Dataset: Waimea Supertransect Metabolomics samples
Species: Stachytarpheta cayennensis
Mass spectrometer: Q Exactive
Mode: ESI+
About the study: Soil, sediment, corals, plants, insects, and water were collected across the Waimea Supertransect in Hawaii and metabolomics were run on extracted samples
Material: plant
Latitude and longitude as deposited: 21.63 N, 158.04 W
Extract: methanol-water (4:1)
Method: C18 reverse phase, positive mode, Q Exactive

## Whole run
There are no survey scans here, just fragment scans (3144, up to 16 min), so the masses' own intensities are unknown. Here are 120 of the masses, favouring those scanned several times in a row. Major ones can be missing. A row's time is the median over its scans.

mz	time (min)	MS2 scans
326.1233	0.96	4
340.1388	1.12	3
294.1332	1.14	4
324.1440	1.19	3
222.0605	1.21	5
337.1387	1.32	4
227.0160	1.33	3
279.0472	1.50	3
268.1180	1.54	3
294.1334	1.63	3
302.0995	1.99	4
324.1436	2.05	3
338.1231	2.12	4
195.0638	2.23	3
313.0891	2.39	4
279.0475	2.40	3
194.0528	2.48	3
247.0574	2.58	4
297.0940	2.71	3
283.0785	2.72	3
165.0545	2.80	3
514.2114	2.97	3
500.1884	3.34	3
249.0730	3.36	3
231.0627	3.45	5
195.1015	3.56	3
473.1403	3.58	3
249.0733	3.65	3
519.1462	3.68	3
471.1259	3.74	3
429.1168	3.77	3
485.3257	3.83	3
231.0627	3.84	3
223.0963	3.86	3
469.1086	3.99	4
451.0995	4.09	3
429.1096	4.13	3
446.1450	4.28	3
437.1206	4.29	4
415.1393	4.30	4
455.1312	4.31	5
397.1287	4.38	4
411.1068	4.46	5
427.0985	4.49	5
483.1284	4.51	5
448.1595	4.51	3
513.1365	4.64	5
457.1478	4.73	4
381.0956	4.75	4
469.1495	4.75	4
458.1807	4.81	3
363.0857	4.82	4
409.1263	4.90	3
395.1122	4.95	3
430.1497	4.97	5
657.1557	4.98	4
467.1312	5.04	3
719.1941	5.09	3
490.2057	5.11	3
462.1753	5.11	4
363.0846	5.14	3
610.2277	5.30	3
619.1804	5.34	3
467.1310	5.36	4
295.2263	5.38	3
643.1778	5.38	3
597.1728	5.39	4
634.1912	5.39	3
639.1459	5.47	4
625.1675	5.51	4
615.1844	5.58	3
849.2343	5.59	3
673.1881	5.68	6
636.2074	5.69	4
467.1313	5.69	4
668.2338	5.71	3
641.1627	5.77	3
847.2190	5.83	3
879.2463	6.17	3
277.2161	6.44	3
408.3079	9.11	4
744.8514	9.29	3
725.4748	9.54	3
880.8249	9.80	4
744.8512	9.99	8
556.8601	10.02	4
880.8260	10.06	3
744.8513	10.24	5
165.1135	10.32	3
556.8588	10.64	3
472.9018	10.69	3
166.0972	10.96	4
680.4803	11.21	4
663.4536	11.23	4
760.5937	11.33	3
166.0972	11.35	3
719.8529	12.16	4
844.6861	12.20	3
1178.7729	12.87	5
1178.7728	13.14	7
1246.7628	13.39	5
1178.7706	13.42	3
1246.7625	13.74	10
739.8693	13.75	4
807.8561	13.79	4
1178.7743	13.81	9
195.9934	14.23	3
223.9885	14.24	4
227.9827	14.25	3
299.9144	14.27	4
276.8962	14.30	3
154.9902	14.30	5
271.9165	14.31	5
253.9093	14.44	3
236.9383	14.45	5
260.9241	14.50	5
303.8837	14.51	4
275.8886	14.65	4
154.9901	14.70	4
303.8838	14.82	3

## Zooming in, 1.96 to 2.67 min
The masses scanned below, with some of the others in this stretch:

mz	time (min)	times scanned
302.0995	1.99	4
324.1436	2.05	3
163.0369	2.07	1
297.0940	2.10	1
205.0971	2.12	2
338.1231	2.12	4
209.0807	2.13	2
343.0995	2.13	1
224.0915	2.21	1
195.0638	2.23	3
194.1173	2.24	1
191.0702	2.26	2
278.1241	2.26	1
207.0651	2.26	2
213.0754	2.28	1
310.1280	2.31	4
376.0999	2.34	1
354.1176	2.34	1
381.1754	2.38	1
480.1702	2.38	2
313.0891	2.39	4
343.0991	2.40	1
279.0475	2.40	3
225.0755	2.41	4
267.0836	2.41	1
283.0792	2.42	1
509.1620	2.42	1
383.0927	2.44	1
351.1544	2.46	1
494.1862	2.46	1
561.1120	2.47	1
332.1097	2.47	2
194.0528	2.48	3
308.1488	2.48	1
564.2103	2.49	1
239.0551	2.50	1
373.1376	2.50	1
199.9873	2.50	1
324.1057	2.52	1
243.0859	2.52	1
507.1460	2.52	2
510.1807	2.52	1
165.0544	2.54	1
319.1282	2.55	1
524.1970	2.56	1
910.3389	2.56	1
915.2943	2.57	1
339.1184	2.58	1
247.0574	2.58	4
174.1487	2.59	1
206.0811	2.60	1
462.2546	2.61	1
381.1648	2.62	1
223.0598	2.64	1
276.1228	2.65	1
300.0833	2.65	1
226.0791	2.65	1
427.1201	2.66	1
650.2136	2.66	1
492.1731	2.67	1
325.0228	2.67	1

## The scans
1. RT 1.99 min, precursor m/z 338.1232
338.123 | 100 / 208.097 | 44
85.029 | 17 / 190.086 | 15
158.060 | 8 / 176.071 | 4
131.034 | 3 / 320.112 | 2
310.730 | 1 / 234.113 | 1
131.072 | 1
Composition C16H20NO7+; not identified further. (p = 1.00).
Annotated peaks: 338.123: precursor; 208.097: C11H14NO3+; 190.086: C11H12NO2+; 176.071: C10H10NO2+; 158.060: C10H8NO+; 131.034: C5H7O4+; 85.029: C4H5O2+

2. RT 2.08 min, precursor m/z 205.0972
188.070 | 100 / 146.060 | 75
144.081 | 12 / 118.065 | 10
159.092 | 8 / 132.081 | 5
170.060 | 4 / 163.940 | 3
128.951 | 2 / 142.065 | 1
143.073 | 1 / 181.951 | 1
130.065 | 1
Putatively Tryptophan (C11H12N2O2, [M+H]+): NC(Cc1c[nH]c2ccccc12)C(=O)O Ambiguous: O=C(O)CNCc1c[nH]c2ccccc12 fits too. Class: Organoheterocyclic compounds / Indoles and derivatives.
Annotated peaks: 188.070: C11H10NO2+; 170.060: C11H8NO+; 159.092: C10H11N2+; 146.060: C9H8NO+; 144.081: C10H10N+; 142.065: C10H8N+; 132.081: C9H10N+; 130.065: C9H8N+; 118.065: C8H8N+

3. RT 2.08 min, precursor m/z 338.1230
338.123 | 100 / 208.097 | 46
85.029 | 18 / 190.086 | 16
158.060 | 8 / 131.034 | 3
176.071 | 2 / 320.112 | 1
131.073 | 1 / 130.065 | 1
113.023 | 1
Composition C16H20NO7+; not identified further. (p = 1.00).
Annotated peaks: 338.123: precursor; 208.097: C11H14NO3+; 190.086: C11H12NO2+; 158.060: C10H8NO+; 131.034: C5H7O4+; 85.029: C4H5O2+

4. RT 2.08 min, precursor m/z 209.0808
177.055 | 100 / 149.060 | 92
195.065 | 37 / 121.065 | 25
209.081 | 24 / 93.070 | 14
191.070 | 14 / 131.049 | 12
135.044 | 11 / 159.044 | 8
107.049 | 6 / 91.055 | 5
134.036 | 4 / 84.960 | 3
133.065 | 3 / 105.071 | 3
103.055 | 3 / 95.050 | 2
Composition C11H13O4+; not identified further. (p = 1.00).
Annotated peaks: 209.081: precursor; 195.065: C10H11O4+; 191.070: C11H11O3+; 177.055: C10H9O3+; 159.044: C10H7O2+; 149.060: C9H9O2+; 135.044: C8H7O2+; 131.049: C9H7O+; 121.065: C8H9O+; 107.049: C7H7O+; 93.070: C7H9+; 91.055: C7H7+

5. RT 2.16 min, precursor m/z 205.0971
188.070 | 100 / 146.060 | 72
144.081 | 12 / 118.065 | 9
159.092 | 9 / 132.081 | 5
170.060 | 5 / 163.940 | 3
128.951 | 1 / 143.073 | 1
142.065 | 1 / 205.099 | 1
Neutral formula C11H12N2O2 ([M+H]+); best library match Tryptophan, SMILES NC(Cc1c[nH]c2ccccc12)C(=O)O. Alternative with the same formula: O=C(O)CNCc1c[nH]c2ccccc12. Compound class: Indoles and derivatives.
Annotated peaks: 205.099: precursor; 188.070: C11H10NO2+; 170.060: C11H8NO+; 159.092: C10H11N2+; 146.060: C9H8NO+; 144.081: C10H10N+; 142.065: C10H8N+; 132.081: C9H10N+; 118.065: C8H8N+

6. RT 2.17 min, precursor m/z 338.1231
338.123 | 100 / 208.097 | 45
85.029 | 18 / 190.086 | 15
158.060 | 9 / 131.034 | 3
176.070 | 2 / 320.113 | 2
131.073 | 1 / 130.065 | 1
Composition C16H20NO7+; not identified further. (p = 1.00).
Annotated peaks: 338.123: precursor; 208.097: C11H14NO3+; 190.086: C11H12NO2+; 176.070: C10H10NO2+; 158.060: C10H8NO+; 131.034: C5H7O4+; 85.029: C4H5O2+

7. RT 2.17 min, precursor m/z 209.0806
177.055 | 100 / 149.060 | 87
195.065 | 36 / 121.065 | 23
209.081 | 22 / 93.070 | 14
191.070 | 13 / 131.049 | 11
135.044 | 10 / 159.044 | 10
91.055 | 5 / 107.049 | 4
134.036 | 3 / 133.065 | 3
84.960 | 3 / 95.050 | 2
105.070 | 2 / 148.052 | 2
Composition C11H13O4+; not identified further. (p = 1.00).
Annotated peaks: 209.081: precursor; 195.065: C10H11O4+; 191.070: C11H11O3+; 177.055: C10H9O3+; 159.044: C10H7O2+; 149.060: C9H9O2+; 135.044: C8H7O2+; 131.049: C9H7O+; 121.065: C8H9O+; 93.070: C7H9+; 91.055: C7H7+

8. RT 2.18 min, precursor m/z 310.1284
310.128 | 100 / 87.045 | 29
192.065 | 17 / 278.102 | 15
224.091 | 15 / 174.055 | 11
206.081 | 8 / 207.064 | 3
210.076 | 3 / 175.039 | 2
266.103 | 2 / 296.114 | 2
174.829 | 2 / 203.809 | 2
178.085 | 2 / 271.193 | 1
Composition C15H20NO6+; not identified further. (p = 0.99).
Annotated peaks: 310.128: precursor; 296.114: C14H18NO6+; 278.102: C14H16NO5+; 266.103: C13H16NO5+; 224.091: C11H14NO4+; 210.076: C10H12NO4+; 206.081: C11H12NO3+; 192.065: C10H10NO3+; 175.039: C10H7O3+; 174.055: C10H8NO2+; 87.045: C4H7O2+

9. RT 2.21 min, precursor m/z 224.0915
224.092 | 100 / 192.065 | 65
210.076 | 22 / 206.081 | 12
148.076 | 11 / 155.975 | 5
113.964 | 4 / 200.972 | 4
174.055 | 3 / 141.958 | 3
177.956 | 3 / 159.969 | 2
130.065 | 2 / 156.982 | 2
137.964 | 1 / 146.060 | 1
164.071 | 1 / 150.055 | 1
Composition C11H14NO4+; not identified further. (p = 1.00).
Annotated peaks: 224.092: precursor; 210.076: C10H12NO4+; 206.081: C11H12NO3+; 192.065: C10H10NO3+; 174.055: C10H8NO2+; 148.076: C9H10NO+

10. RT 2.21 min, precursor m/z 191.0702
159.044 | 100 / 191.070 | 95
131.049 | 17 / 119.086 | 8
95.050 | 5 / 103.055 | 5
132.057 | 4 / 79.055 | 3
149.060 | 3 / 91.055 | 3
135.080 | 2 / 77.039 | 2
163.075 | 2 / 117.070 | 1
Composition C11H11O3+; not identified further. (p = 1.00).
Annotated peaks: 191.070: precursor; 159.044: C10H7O2+; 131.049: C9H7O+; 119.086: C9H11+; 103.055: C8H7+; 95.050: C6H7O+

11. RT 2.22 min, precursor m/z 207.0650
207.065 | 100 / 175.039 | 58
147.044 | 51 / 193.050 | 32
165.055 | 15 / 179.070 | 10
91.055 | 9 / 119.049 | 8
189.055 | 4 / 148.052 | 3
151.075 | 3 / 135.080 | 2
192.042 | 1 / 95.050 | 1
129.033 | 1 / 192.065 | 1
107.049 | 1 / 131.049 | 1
Composition C11H11O4+; not identified further. (p = 1.00).
Annotated peaks: 207.065: precursor; 193.050: C10H9O4+; 189.055: C11H9O3+; 179.070: C10H11O3+; 175.039: C10H7O3+; 165.055: C9H9O3+; 151.075: C9H11O2+; 147.044: C9H7O2+; 135.080: C9H11O+; 119.049: C8H7O+; 91.055: C7H7+

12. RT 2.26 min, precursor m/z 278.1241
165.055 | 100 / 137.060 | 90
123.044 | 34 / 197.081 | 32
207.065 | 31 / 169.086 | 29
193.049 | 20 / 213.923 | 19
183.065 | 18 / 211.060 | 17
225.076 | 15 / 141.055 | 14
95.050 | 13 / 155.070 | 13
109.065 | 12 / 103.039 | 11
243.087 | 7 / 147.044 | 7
C11H20NO7+; most likely C11H16O7 as [M+NH4]+. No structure assigned. (p = 0.99).
Annotated peaks: 243.087: C11H15O6+; 225.076: C11H13O5+; 211.060: C10H11O5+; 207.065: C11H11O4+; 197.081: C10H13O4+; 193.049: C10H9O4+; 183.065: C9H11O4+; 169.086: C9H13O3+; 165.055: C9H9O3+; 155.070: C8H11O3+; 147.044: C9H7O2+; 141.055: C7H9O3+; 137.060: C8H9O2+; 123.044: C7H7O2+; 109.065: C7H9O+; 103.039: C4H7O3+; 95.050: C6H7O+

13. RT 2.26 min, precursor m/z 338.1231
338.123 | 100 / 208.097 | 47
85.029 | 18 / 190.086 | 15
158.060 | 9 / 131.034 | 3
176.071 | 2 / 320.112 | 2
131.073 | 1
Composition C16H20NO7+; not identified further. (p = 1.00).
Annotated peaks: 338.123: precursor; 208.097: C11H14NO3+; 190.086: C11H12NO2+; 176.071: C10H10NO2+; 158.060: C10H8NO+; 131.034: C5H7O4+; 85.029: C4H5O2+

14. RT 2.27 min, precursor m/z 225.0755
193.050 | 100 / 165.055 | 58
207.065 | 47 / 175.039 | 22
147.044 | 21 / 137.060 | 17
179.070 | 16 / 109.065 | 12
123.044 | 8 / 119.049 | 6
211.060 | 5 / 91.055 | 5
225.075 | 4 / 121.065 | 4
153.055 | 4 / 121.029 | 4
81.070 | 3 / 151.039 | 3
Composition C11H13O5+; not identified further. (p = 1.00).
Annotated peaks: 225.075: precursor; 211.060: C10H11O5+; 207.065: C11H11O4+; 193.050: C10H9O4+; 179.070: C10H11O3+; 175.039: C10H7O3+; 165.055: C9H9O3+; 147.044: C9H7O2+; 137.060: C8H9O2+; 123.044: C7H7O2+; 119.049: C8H7O+; 109.065: C7H9O+; 91.055: C7H7+

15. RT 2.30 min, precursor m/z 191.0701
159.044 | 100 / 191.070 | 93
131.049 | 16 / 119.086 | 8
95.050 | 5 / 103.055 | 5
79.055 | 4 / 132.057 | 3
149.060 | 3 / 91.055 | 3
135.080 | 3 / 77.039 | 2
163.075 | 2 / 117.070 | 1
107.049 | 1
Composition C11H11O3+; not identified further. (p = 1.00).
Annotated peaks: 191.070: precursor; 159.044: C10H7O2+; 131.049: C9H7O+; 119.086: C9H11+; 103.055: C8H7+; 95.050: C6H7O+

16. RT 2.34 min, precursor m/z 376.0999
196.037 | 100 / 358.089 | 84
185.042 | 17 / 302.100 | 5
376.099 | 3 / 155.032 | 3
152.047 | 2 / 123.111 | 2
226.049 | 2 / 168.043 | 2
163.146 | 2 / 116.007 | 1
Tentative composition C16H19NNaO8+. (p = 0.60).
Chance of each structure for C16H19NO8 [M+Na]+: O=C(O)C(O)c1cn(C2OC(CO)C(O)C(O)C2O)c2ccccc12 (in silico) 0.16; not listed 0.84
Annotated peaks: 376.099: precursor; 358.089: C16H17NNaO7+; 302.100: C14H17NNaO5+; 196.037: C10H7NNaO2+; 185.042: C6H10NaO5+

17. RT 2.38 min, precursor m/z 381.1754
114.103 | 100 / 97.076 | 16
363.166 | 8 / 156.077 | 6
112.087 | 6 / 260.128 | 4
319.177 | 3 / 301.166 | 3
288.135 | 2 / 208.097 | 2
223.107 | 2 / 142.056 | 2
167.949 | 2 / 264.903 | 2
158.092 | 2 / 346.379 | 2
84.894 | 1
Tentative composition C16H29O10+. This ion alone may not settle the call.

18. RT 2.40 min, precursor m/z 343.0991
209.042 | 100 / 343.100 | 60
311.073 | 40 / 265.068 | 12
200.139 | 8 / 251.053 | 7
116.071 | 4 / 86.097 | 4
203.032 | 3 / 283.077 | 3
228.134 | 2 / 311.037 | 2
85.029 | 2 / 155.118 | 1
C13H20NaO9+; most likely C13H20O9 as [M+Na]+. No structure assigned. (p = 0.79).
Chance of each structure for C13H20O9 [M+Na]+: COC1OC(CO)C(OC(C)=O)C(OC(C)=O)C1OC(C)=O 0.07; COC1OC(COC(C)=O)C(O)C(OC(C)=O)C1OC(C)=O 0.05; COC1(C(C)=O)OC(CO)C(O)C(O)C1(OC(C)=O)C(C)=O 0.04; not listed 0.84
Annotated peaks: 343.100: precursor; 311.073: C12H16NaO8+; 251.053: C10H12NaO6+; 209.042: C8H10NaO5+

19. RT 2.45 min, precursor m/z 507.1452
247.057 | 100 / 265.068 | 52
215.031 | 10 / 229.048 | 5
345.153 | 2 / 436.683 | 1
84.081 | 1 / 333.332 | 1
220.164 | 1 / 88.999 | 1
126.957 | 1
Tentative composition C22H28NaO12+. (p = 0.68).
Annotated peaks: 265.068: C11H14NaO6+; 247.057: C11H12NaO5+; 229.048: C11H10NaO4+; 215.031: C10H8NaO4+

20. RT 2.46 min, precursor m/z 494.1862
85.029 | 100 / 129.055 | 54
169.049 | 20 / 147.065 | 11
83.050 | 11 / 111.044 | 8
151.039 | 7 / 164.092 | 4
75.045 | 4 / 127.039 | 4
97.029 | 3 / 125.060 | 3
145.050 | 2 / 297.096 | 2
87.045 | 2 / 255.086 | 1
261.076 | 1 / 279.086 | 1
Tentatively COc1cc(C(=O)O)ccc1OC1OC(CO)C(O)C(O)C1OC1OC(C)C(O)C(O)C1O or a related isomer (C20H28O13, [M+NH4]+). (p = 0.53). Class: Tannins.
Annotated peaks: 169.049: C8H9O4+; 164.092: C6H14NO4+; 151.039: C8H7O3+; 147.065: C6H11O4+; 129.055: C6H9O3+; 111.044: C6H7O2+; 85.029: C4H5O2+; 83.050: C5H7O+

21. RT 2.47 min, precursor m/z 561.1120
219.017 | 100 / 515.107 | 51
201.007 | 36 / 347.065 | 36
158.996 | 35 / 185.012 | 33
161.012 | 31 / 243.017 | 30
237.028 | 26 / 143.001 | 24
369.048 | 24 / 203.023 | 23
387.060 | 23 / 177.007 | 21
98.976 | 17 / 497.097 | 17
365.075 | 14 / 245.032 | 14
Neutral losses: CH2O2 to 515.107, CH2O2 + H2O to 497.097.

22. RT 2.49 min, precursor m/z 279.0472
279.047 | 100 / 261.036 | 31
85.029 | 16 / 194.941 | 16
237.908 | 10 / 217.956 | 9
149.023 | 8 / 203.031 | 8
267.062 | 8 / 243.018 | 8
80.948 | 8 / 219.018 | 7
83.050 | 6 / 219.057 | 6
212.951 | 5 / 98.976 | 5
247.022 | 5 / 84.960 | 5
C11H12NaO7+; most likely C11H12O7 as [M+Na]+. No structure assigned.

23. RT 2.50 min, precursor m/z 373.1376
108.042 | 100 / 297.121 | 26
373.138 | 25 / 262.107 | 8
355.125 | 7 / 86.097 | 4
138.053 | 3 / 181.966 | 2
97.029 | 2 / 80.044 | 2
Tentative composition C17H22N2NaO6+. This ion alone may not settle the call. (p = 0.77).
Annotated peaks: 373.138: precursor; 297.121: C15H18N2NaO3+; 262.107: C14H16NO4+; 108.042: C4H7NNaO+; 86.097: C5H12N+

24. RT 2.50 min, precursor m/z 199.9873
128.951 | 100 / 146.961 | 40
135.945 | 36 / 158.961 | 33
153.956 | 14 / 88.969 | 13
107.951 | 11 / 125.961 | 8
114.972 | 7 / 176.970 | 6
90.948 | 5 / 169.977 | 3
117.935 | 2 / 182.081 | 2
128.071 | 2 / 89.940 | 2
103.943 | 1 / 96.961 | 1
Reads as inorganic or metal-containing ion. (p = 0.80)

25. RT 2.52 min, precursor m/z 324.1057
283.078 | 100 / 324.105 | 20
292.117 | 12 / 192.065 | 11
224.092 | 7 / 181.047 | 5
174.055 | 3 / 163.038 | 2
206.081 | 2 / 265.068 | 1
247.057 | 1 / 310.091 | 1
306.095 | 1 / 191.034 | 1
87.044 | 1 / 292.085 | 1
Tentative composition C13H19NNaO7+. This ion alone may not settle the call. (p = 0.70).
Annotated peaks: 324.105: precursor; 283.078: C11H16NaO7+; 224.092: C11H14NO4+; 192.065: C10H10NO3+; 181.047: C7H10NaO4+

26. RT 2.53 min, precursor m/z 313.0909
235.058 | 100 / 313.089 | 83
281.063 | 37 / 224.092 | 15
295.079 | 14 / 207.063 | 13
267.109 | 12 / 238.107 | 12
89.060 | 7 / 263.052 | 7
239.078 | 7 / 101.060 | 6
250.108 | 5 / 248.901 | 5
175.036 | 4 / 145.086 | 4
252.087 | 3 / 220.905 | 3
Small ions: 101.060 C5H9O2+, 89.060 C4H9O2+.

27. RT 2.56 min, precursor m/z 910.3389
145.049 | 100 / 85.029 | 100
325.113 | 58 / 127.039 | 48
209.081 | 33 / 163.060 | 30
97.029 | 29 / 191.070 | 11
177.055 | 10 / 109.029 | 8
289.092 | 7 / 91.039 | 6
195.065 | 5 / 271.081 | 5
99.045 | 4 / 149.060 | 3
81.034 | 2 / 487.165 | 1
C35H60NO26+; most likely C35H56O26 as [M+NH4]+. No structure assigned. (p = 0.73).
Annotated peaks: 325.113: C12H21O10+; 289.092: C12H17O8+; 209.081: C11H13O4+; 195.065: C10H11O4+; 191.070: C11H11O3+; 177.055: C10H9O3+; 163.060: C6H11O5+; 145.049: C6H9O4+; 127.039: C6H7O3+; 109.029: C6H5O2+; 97.029: C5H5O2+; 91.039: C3H7O3+; 85.029: C4H5O2+

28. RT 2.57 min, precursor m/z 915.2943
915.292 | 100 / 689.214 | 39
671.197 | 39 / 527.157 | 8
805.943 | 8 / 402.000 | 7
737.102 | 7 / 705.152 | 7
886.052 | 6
Comes out with scan 27, and together they fit one molecule, C35H56O26, as [M+NH4]+ there and [M+Na]+ here. That would make the ion C35H56NaO26+.

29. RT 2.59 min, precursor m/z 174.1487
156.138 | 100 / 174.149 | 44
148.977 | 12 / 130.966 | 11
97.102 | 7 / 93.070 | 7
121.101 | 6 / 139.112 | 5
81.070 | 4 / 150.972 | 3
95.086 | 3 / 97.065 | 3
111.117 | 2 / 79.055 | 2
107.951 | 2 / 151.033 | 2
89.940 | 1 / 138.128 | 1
Tentatively 9-aminononanoic acid, NCCCCCCCCC(=O)O (C9H19NO2, [M+H]+). (p = 0.64).
Chance of each structure for C9H19NO2 [M+H]+: 9-aminononanoic acid, NCCCCCCCCC(=O)O 0.64; not listed 0.36
Annotated peaks: 174.149: precursor; 156.138: C9H18NO+; 139.112: C9H15O+; 121.101: C9H13+; 97.102: C7H13+; 93.070: C7H9+

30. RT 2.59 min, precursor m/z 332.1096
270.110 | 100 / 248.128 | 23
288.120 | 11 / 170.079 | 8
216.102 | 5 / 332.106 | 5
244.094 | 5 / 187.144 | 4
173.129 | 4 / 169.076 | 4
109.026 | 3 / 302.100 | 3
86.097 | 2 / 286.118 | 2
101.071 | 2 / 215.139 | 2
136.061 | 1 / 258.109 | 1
Tentative composition C15H19NNaO6+. This ion alone may not settle the call. (p = 0.82).
Annotated peaks: 270.110: C14H17NNaO3+; 248.128: C14H18NO3+; 244.094: C12H15NNaO3+; 216.102: C13H14NO2+; 170.079: C6H13NNaO3+

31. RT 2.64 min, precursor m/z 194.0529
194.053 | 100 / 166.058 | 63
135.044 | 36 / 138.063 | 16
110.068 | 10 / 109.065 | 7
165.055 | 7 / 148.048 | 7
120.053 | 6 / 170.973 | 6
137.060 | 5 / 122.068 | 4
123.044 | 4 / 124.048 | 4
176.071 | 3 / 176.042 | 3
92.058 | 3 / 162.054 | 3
Composition C10H9O4+; not identified further. What was isolated is the M+1 isotope of that ion.

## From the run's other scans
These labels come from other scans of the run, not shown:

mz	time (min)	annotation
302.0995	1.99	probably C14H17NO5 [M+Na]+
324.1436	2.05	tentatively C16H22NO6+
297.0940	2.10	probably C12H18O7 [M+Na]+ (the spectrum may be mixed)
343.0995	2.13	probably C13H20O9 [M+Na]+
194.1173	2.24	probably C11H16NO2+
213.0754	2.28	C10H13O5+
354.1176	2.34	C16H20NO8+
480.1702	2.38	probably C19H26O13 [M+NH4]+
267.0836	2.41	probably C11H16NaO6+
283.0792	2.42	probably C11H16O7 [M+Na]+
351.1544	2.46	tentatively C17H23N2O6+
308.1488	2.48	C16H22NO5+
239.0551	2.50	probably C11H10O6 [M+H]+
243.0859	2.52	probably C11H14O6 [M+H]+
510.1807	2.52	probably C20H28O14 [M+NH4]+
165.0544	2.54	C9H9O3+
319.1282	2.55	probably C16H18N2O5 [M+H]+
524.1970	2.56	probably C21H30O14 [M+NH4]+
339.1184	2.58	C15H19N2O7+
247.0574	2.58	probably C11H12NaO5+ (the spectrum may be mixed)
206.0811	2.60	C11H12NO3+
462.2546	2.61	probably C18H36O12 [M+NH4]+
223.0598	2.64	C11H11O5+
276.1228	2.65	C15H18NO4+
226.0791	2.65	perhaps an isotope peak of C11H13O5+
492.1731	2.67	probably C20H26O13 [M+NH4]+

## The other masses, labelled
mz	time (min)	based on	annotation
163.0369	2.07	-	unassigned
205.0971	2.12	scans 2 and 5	putatively Tryptophan or an isomer, C11H12N2O2 [M+H]+
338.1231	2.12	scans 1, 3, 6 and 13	C16H20NO7+
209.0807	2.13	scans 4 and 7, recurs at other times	C11H13O4+ (perhaps background, or a peak's tail)
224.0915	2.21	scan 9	C11H14NO4+
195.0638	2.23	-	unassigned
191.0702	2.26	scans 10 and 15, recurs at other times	C11H11O3+ (perhaps background, or a peak's tail)
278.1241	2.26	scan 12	probably C11H16O7 [M+NH4]+
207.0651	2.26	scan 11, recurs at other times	C11H11O4+ (perhaps background, or a peak's tail)
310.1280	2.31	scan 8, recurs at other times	C15H20NO6+ (perhaps background, or a peak's tail)
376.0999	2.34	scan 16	tentatively C16H19NNaO8+
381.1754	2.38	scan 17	tentatively C16H29O10+
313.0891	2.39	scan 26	unassigned
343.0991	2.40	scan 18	probably C13H20O9 [M+Na]+
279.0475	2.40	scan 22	probably C11H12O7 [M+Na]+
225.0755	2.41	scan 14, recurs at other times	C11H13O5+ (perhaps background, or a peak's tail)
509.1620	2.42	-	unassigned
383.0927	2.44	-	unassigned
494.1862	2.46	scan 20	tentatively COc1cc(C(=O)O)ccc1OC1OC(CO)C(O)C(O)C1OC1OC(C)C(O)C(O)C1O or an isomer, C20H28O13 [M+NH4]+
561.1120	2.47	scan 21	unassigned
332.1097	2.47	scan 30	tentatively C15H19NNaO6+
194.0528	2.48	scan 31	perhaps an isotope peak of C10H9O4+
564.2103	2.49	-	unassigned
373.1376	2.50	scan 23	tentatively C17H22N2NaO6+
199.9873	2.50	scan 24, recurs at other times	probably an inorganic or metal-containing ion (perhaps background, or a peak's tail)
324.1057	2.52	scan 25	tentatively C13H19NNaO7+
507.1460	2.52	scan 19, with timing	probably [2M+Na]+ of the molecule that gives 243.0859 (C11H14O6)
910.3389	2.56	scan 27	probably C35H56O26 [M+NH4]+
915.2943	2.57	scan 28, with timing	probably [M+Na]+ of the molecule that gives 910.3389 (C35H56O26)
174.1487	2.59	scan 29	tentatively 9-aminononanoic acid, C9H19NO2 [M+H]+
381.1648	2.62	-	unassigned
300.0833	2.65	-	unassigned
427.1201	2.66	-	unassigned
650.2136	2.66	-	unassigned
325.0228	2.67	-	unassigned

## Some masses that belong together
- At 2.52 min, 2 masses probably come from one molecule, C11H14O6: 243.0859 [M+H]+ and 507.1460 [2M+Na]+.
- At 2.56 min, 2 masses probably come from one molecule, C35H56O26: 910.3389 [M+NH4]+ and 915.2943 [M+Na]+.